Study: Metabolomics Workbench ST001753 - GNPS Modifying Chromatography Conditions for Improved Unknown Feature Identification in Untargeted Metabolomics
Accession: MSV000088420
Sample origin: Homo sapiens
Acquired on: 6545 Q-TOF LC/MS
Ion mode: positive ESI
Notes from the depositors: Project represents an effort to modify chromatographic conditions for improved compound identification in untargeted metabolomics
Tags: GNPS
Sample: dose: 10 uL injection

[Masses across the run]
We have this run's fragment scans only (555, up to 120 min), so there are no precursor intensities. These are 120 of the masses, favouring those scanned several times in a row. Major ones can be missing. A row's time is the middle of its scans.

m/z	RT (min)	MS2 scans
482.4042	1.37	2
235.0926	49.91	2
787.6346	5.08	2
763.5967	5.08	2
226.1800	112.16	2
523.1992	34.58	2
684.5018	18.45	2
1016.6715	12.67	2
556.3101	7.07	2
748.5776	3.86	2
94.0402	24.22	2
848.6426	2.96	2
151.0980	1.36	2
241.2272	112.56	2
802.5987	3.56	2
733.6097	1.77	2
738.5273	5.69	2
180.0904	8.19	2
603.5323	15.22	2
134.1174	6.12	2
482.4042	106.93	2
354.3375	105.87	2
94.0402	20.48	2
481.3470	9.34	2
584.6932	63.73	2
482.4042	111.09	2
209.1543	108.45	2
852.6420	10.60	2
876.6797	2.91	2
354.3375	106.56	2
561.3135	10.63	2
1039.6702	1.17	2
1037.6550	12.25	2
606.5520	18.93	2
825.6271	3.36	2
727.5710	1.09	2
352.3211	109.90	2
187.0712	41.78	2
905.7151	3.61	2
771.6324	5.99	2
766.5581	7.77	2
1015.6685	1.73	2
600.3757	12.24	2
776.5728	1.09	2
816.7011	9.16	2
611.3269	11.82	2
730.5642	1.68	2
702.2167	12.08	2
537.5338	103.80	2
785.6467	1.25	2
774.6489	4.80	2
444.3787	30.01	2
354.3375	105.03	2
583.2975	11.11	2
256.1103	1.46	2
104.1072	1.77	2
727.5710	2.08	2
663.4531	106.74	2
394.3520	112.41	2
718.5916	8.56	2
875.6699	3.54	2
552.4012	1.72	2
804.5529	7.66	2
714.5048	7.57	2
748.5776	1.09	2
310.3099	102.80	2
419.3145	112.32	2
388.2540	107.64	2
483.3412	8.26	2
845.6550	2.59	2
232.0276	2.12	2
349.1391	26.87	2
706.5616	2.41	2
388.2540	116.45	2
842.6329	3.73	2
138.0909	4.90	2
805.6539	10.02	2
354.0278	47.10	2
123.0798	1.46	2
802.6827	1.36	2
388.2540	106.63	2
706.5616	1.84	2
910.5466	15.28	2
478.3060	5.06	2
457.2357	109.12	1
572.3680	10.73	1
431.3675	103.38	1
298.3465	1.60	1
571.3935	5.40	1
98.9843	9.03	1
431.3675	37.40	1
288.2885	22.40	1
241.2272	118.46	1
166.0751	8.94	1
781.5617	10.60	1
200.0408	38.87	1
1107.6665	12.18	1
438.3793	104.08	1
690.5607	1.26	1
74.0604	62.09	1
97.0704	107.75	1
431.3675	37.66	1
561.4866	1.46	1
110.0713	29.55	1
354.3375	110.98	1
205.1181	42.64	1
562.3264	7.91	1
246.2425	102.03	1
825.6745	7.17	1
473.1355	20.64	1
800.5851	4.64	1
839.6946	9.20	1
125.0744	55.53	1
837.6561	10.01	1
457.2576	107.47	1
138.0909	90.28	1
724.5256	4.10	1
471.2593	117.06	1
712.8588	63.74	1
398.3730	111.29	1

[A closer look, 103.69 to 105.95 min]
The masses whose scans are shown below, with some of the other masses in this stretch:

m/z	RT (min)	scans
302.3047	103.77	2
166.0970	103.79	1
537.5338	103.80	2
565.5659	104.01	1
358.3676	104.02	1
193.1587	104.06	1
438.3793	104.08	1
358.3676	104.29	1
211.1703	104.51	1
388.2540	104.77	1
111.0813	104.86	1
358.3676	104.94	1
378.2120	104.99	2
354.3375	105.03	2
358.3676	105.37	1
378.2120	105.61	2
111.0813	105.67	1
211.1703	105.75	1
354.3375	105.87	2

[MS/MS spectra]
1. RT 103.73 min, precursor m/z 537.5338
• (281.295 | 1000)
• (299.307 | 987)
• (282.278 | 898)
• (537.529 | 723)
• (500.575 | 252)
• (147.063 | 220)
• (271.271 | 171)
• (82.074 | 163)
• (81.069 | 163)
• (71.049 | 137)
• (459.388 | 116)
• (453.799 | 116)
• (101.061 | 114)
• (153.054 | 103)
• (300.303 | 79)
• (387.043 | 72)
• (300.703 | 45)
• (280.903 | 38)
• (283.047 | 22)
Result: By mass alone: 81.069 C6H9+. Tentative formulas, best first: C34H69N2O2+, score 0.25.

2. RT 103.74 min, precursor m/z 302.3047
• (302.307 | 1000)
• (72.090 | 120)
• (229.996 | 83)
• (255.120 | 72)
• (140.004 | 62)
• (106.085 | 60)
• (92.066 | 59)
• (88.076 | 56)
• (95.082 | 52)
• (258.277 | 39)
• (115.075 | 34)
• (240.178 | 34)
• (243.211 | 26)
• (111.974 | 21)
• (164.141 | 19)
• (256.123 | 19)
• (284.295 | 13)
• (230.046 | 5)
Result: Ion formula probably C18H40NO2+.

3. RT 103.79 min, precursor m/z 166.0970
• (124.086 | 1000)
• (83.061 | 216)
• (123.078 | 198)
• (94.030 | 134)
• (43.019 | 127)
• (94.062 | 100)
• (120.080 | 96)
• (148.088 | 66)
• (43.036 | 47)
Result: Ion C8H12N3O+, likely [M+H]+ of C8H11N3O; structure open. Confidence 0.90.
Ranked candidates for C8H11N3O [M+H]+:
  N-(4,6-dimethylpyrimidin-2-yl)acetamide, CC(=O)Nc1nc(C)cc(C)n1: 0.06
  1-(4,6-dimethyl-1,3,5-triazin-2-yl)propan-2-one, CC(=O)Cc1nc(C)nc(C)n1: 0.05
  CC(=O)Nc1cnc(C)nc1C (in silico): 0.03
  N-(2,5-dimethylpyrimidin-4-yl)acetamide, CC(=O)Nc1nc(C)ncc1C (in silico): 0.03
  something else: 0.83
Peaks:
  148.088 C8H10N3+ (loss of H2O)
  124.086 C6H10N3+ (loss of C2H2O)
  94.030 C5H4NO+ (loss of C3H8N2)
  83.061 C4H7N2+ (loss of C4H5NO)
  43.019 C2H3O+

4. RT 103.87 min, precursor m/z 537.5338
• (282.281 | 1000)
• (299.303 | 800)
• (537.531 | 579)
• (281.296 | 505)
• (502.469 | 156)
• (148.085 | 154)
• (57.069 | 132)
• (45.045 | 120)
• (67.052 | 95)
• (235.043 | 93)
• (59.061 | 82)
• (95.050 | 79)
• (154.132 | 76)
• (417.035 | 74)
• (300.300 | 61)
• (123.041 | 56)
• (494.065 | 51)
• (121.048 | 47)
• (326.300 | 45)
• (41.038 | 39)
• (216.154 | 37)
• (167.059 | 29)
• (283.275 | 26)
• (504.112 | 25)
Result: [M+H]+ of C34H68N2O2; a weak lead is N-[2-(hexadecanoylamino)ethyl]hexadecanamide, CCCCCCCCCCCCCCCC(=O)NCCNC(=O)CCCCCCCCCCCCCCC or something close to it. Confidence 0.51. Likely class: Fatty Acyls.
Ranked candidates for C34H68N2O2 [M+H]+:
  N-[2-(hexadecanoylamino)ethyl]hexadecanamide, CCCCCCCCCCCCCCCC(=O)NCCNC(=O)CCCCCCCCCCCCCCC: 0.38
  something else: 0.62
Peaks:
  537.531 precursor
  299.303 C18H39N2O+
  282.281 C18H36NO+
  281.296 C18H37N2+
  95.050 C6H7O+
  59.061 C2H7N2+
  57.069 C4H9+

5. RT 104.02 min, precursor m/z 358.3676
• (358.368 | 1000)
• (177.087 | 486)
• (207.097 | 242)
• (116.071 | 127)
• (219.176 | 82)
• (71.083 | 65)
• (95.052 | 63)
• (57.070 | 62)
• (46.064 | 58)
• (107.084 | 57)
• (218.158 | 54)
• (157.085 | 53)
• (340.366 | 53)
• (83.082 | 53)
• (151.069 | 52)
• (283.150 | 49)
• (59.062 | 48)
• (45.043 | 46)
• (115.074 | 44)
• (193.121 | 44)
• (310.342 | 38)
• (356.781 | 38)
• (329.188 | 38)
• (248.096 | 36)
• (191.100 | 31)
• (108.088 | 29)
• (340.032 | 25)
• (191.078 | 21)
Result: By mass alone: 116.071 C5H10NO2+, 57.070 C4H9+.

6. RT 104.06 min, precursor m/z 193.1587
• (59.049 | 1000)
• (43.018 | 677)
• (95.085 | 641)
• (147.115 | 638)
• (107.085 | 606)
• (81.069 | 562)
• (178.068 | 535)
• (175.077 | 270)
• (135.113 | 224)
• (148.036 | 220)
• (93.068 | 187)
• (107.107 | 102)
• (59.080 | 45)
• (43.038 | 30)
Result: Ion C13H21O+, likely [M+H]+ of C13H20O; structure open. Confidence 0.81.
Ranked candidates for C13H20O [M+H]+:
  CC(=O)CCC1=C(C)C=CCC1(C)C: 0.21
  C=C1CCC2CC2C2C1CCC2(C)O: 0.04
  tetracyclo[6.3.2.01,8.02,5]tridecan-9-ol, OC1CCC23CCC12CCC1CCC13: 0.03
  something else: 0.72
Peaks:
  107.085 C8H11+ (loss of C5H10O)
  95.085 C7H11+ (loss of C6H10O)
  81.069 C6H9+
  59.049 C3H7O+
  43.018 C2H3O+

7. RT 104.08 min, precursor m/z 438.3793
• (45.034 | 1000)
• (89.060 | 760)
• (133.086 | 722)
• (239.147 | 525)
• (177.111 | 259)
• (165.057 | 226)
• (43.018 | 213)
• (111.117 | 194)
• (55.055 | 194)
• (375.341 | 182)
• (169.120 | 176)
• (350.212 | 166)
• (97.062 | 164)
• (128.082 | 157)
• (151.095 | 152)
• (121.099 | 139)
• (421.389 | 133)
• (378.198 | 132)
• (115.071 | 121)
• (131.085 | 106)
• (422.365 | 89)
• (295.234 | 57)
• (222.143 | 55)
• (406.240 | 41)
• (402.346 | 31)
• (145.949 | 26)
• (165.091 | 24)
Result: Ion formula probably C23H52NO6+. The call may need more than this one scan. Confidence 0.52.
Ranked candidates for C23H48O6 [M+NH4]+:
  2-[2-[2-[2-(2-tridecoxyethoxy)ethoxy]ethoxy]ethoxy]ethanol, CCCCCCCCCCCCCOCCOCCOCCOCCOCCO: 0.08
  CCCCCCCCCCCC(C)OCCOCCOCCOCCOCCO (in silico): 0.05
  something else: 0.87
Peaks:
  131.085 C10H11+
  111.117 C8H15+
  55.055 C4H7+
  45.034 C2H5O+
  43.018 C2H3O+

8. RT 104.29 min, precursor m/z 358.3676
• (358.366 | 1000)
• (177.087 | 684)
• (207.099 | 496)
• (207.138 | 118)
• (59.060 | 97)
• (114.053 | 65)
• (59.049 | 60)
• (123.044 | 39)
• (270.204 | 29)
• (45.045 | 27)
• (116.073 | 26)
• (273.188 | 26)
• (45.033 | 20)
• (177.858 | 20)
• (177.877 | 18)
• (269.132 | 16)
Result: By mass alone: 59.060 C2H7N2+, 59.049 C3H7O+.

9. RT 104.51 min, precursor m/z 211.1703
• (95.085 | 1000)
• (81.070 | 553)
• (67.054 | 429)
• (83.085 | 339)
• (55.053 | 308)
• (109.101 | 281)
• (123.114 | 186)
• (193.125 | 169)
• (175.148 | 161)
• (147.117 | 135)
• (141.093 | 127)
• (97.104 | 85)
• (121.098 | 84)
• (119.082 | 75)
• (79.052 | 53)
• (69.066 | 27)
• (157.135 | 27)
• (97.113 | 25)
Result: A weak lead: FA 13:1;O, C13H24O3, [M+H-H2O]+. Confidence 0.70.
Peaks:
  175.148 C13H19+ (loss of 2 H2O)
  147.117 C11H15+
  109.101 C8H13+
  95.085 C7H11+
  83.085 C6H11+
  81.070 C6H9+
  67.054 C5H7+
  55.053 C4H7+

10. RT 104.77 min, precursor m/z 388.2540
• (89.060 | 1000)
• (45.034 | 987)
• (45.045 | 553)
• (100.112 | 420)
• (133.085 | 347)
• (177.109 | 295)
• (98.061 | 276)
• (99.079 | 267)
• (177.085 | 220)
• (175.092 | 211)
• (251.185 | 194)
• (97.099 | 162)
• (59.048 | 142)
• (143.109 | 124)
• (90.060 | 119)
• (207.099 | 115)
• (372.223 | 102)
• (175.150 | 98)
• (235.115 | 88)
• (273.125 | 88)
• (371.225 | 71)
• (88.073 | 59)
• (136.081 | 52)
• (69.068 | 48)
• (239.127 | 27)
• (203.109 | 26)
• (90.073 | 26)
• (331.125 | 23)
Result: Ion formula probably C16H38NO9+. Confidence 0.75.
Peaks:
  372.223 C15H34NO9+ (loss of CH4)
  371.225 C16H35O9+ (loss of NH3)
  251.185 C12H27O5+
  133.085 C6H13O3+
  99.079 C6H11O+
  89.060 C4H9O2+
  59.048 C3H7O+
  45.034 C2H5O+

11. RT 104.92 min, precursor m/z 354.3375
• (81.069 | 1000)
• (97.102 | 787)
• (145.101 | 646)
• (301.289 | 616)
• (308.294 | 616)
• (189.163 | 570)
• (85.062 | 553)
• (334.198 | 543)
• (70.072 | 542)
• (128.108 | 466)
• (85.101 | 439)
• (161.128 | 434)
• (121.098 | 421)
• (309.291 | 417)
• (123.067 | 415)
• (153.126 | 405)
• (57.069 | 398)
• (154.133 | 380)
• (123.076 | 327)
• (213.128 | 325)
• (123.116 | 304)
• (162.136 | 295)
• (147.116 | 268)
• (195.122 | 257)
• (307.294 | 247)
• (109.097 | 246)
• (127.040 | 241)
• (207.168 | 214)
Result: Ion formula probably C22H44NO2+.

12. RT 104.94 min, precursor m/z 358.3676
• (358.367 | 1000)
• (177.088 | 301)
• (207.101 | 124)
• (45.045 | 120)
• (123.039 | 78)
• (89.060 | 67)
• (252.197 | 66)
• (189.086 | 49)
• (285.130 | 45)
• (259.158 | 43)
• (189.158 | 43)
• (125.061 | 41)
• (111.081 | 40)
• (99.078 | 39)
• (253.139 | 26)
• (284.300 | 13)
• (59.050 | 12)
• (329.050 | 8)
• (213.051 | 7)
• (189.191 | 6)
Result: By mass alone: 125.061 C7H9O2+, 111.081 C7H11O+, 89.060 C4H9O2+.

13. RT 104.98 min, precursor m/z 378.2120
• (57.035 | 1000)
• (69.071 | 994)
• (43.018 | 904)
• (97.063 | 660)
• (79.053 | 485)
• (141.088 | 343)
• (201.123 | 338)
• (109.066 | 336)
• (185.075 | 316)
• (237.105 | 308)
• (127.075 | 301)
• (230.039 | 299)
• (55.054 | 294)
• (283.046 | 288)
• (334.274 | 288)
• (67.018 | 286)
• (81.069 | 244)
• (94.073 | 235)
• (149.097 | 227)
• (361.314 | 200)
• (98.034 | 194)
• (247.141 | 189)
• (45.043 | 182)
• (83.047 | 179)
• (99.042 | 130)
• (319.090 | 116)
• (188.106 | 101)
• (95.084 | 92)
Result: By mass alone: 149.097 C10H13O+, 109.066 C7H9O+, 98.034 C3H4N3O+, 81.069 C6H9+, 69.071 C5H9+, 57.035 C3H5O+, 55.054 C4H7+, 43.018 C2H3O+.

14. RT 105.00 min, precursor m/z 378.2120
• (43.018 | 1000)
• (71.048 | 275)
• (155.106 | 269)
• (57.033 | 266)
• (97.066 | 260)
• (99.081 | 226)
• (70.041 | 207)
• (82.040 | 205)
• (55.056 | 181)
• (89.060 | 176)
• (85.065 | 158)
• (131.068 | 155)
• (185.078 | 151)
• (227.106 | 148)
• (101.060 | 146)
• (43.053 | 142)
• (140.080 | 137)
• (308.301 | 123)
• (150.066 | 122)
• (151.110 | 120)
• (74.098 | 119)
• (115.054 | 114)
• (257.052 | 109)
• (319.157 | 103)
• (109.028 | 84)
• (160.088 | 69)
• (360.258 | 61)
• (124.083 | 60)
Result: Ion formula probably C17H32NO8+. The call may need more than this one scan. Confidence 0.52.
Ranked candidates for C17H28O8 [M+NH4]+:
  C(OCC(COCC1CO1)(COCC1CO1)COCC1CO1)C1CO1: 0.14
  something else: 0.86
Peaks:
  155.106 C9H15O2+
  115.054 C9H7+
  109.028 C6H5O2+
  101.060 C5H9O2+
  99.081 C6H11O+
  97.066 C6H9O+
  89.060 C4H9O2+
  85.065 C5H9O+
  71.048 C4H7O+
  57.033 C3H5O+
  43.053 C3H7+
  43.018 C2H3O+

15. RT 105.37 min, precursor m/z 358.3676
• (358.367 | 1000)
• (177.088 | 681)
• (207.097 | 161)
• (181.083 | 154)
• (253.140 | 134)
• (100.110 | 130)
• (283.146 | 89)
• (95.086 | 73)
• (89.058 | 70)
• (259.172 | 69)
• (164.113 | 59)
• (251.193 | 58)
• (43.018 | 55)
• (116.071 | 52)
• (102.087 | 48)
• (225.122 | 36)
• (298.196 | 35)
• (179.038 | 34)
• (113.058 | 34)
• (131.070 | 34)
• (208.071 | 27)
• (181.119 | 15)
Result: By mass alone: 116.071 C5H10NO2+, 95.086 C7H11+, 89.058 C4H9O2+, 43.018 C2H3O+.

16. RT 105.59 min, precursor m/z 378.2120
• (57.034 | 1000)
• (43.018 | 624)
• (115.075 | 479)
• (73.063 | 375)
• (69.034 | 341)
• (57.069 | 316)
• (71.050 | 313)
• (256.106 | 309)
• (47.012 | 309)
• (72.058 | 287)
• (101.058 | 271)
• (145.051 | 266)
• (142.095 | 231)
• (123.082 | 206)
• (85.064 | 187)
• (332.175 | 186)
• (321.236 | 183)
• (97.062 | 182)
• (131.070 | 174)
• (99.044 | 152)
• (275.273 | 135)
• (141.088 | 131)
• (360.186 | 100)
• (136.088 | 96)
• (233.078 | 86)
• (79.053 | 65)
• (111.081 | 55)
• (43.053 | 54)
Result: Ion formula probably C17H32NO8+. The call may need more than this one scan. Confidence 0.65.
Ranked candidates for C17H28O8 [M+NH4]+:
  C(OCC(COCC1CO1)(COCC1CO1)COCC1CO1)C1CO1: 0.17
  something else: 0.83
Peaks:
  145.051 C6H9O4+
  131.070 C6H11O3+
  115.075 C6H11O2+
  111.081 C7H11O+
  101.058 C5H9O2+
  99.044 C5H7O2+
  85.064 C5H9O+
  79.053 C6H7+
  69.034 C4H5O+
  57.069 C4H9+
  57.034 C3H5O+
  47.012 CH3O2+
  43.053 C3H7+
  43.018 C2H3O+

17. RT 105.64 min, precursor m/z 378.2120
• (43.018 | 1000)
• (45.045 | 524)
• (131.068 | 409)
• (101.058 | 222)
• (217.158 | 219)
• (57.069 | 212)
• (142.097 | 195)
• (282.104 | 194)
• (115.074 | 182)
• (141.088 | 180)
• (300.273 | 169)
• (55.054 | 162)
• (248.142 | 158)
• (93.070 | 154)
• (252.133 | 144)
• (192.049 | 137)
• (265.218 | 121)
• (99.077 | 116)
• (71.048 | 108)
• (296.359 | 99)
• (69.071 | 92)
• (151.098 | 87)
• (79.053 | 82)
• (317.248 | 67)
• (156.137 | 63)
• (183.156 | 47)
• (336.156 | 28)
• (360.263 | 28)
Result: By mass alone: 93.070 C7H9+, 57.069 C4H9+, 55.054 C4H7+, 43.018 C2H3O+.

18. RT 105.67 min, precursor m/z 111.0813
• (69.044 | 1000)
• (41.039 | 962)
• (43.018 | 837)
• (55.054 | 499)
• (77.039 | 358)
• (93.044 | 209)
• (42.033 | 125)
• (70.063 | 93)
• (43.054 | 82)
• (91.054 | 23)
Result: Precursor loses C5H8 to 43.018. By mass alone: 55.054 C4H7+, 43.054 C3H7+, 43.018 C2H3O+, 41.039 C3H5+.

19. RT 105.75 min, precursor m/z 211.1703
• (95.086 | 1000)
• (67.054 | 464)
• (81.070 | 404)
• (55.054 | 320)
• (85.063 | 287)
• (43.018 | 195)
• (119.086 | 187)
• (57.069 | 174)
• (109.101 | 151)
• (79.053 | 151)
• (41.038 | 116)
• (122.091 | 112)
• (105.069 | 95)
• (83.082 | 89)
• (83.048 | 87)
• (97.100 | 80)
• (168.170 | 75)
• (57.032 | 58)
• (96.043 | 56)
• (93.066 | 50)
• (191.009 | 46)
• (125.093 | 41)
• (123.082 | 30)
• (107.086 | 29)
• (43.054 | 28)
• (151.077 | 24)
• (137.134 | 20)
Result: Composition C13H23O2+; not identified further. Confidence 1.00.
Peaks:
  109.101 C8H13+
  105.069 C8H9+
  97.100 C7H13+
  95.086 C7H11+
  83.048 C5H7O+
  81.070 C6H9+
  79.053 C6H7+
  67.054 C5H7+
  57.069 C4H9+
  55.054 C4H7+
  43.018 C2H3O+
  41.038 C3H5+

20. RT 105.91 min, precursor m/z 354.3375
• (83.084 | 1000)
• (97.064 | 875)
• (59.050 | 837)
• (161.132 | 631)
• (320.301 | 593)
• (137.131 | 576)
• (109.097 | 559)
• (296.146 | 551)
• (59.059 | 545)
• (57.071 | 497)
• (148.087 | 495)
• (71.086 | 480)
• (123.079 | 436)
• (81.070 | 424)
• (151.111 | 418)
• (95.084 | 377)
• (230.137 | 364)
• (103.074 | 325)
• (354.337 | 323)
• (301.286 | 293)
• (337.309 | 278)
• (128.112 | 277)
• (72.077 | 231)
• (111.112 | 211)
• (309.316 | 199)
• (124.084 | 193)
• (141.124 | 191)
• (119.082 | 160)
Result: Ion formula probably C22H44NO2+.

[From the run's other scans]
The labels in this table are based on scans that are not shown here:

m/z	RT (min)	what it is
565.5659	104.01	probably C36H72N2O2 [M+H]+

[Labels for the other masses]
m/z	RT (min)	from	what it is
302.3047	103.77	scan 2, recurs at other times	tentatively C18H40NO2+ (perhaps background, or a peak's tail)
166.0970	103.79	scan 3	probably C8H11N3O [M+H]+
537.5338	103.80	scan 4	tentatively N-[2-(hexadecanoylamino)ethyl]hexadecanamide or an isomer, C34H68N2O2 [M+H]+, usually a lab contaminant
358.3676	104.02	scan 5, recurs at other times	unlabelled (perhaps background, or a peak's tail)
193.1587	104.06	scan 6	probably C13H20O [M+H]+
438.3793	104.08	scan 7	tentatively C23H52NO6+
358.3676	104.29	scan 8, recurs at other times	unlabelled (perhaps background, or a peak's tail)
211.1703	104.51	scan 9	tentatively FA 13:1;O, C13H24O3 [M+H-H2O]+
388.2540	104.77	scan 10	tentatively C16H38NO9+
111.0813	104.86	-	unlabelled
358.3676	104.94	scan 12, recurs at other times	unlabelled (perhaps background, or a peak's tail)
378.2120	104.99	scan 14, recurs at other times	tentatively C17H32NO8+ (perhaps background, or a peak's tail)
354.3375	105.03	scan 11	tentatively C22H44NO2+
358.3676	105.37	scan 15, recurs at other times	unlabelled (perhaps background, or a peak's tail)
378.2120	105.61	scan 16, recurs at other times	tentatively C17H32NO8+ (perhaps background, or a peak's tail)
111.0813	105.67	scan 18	unlabelled
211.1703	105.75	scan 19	C13H23O2+
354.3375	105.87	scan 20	tentatively C22H44NO2+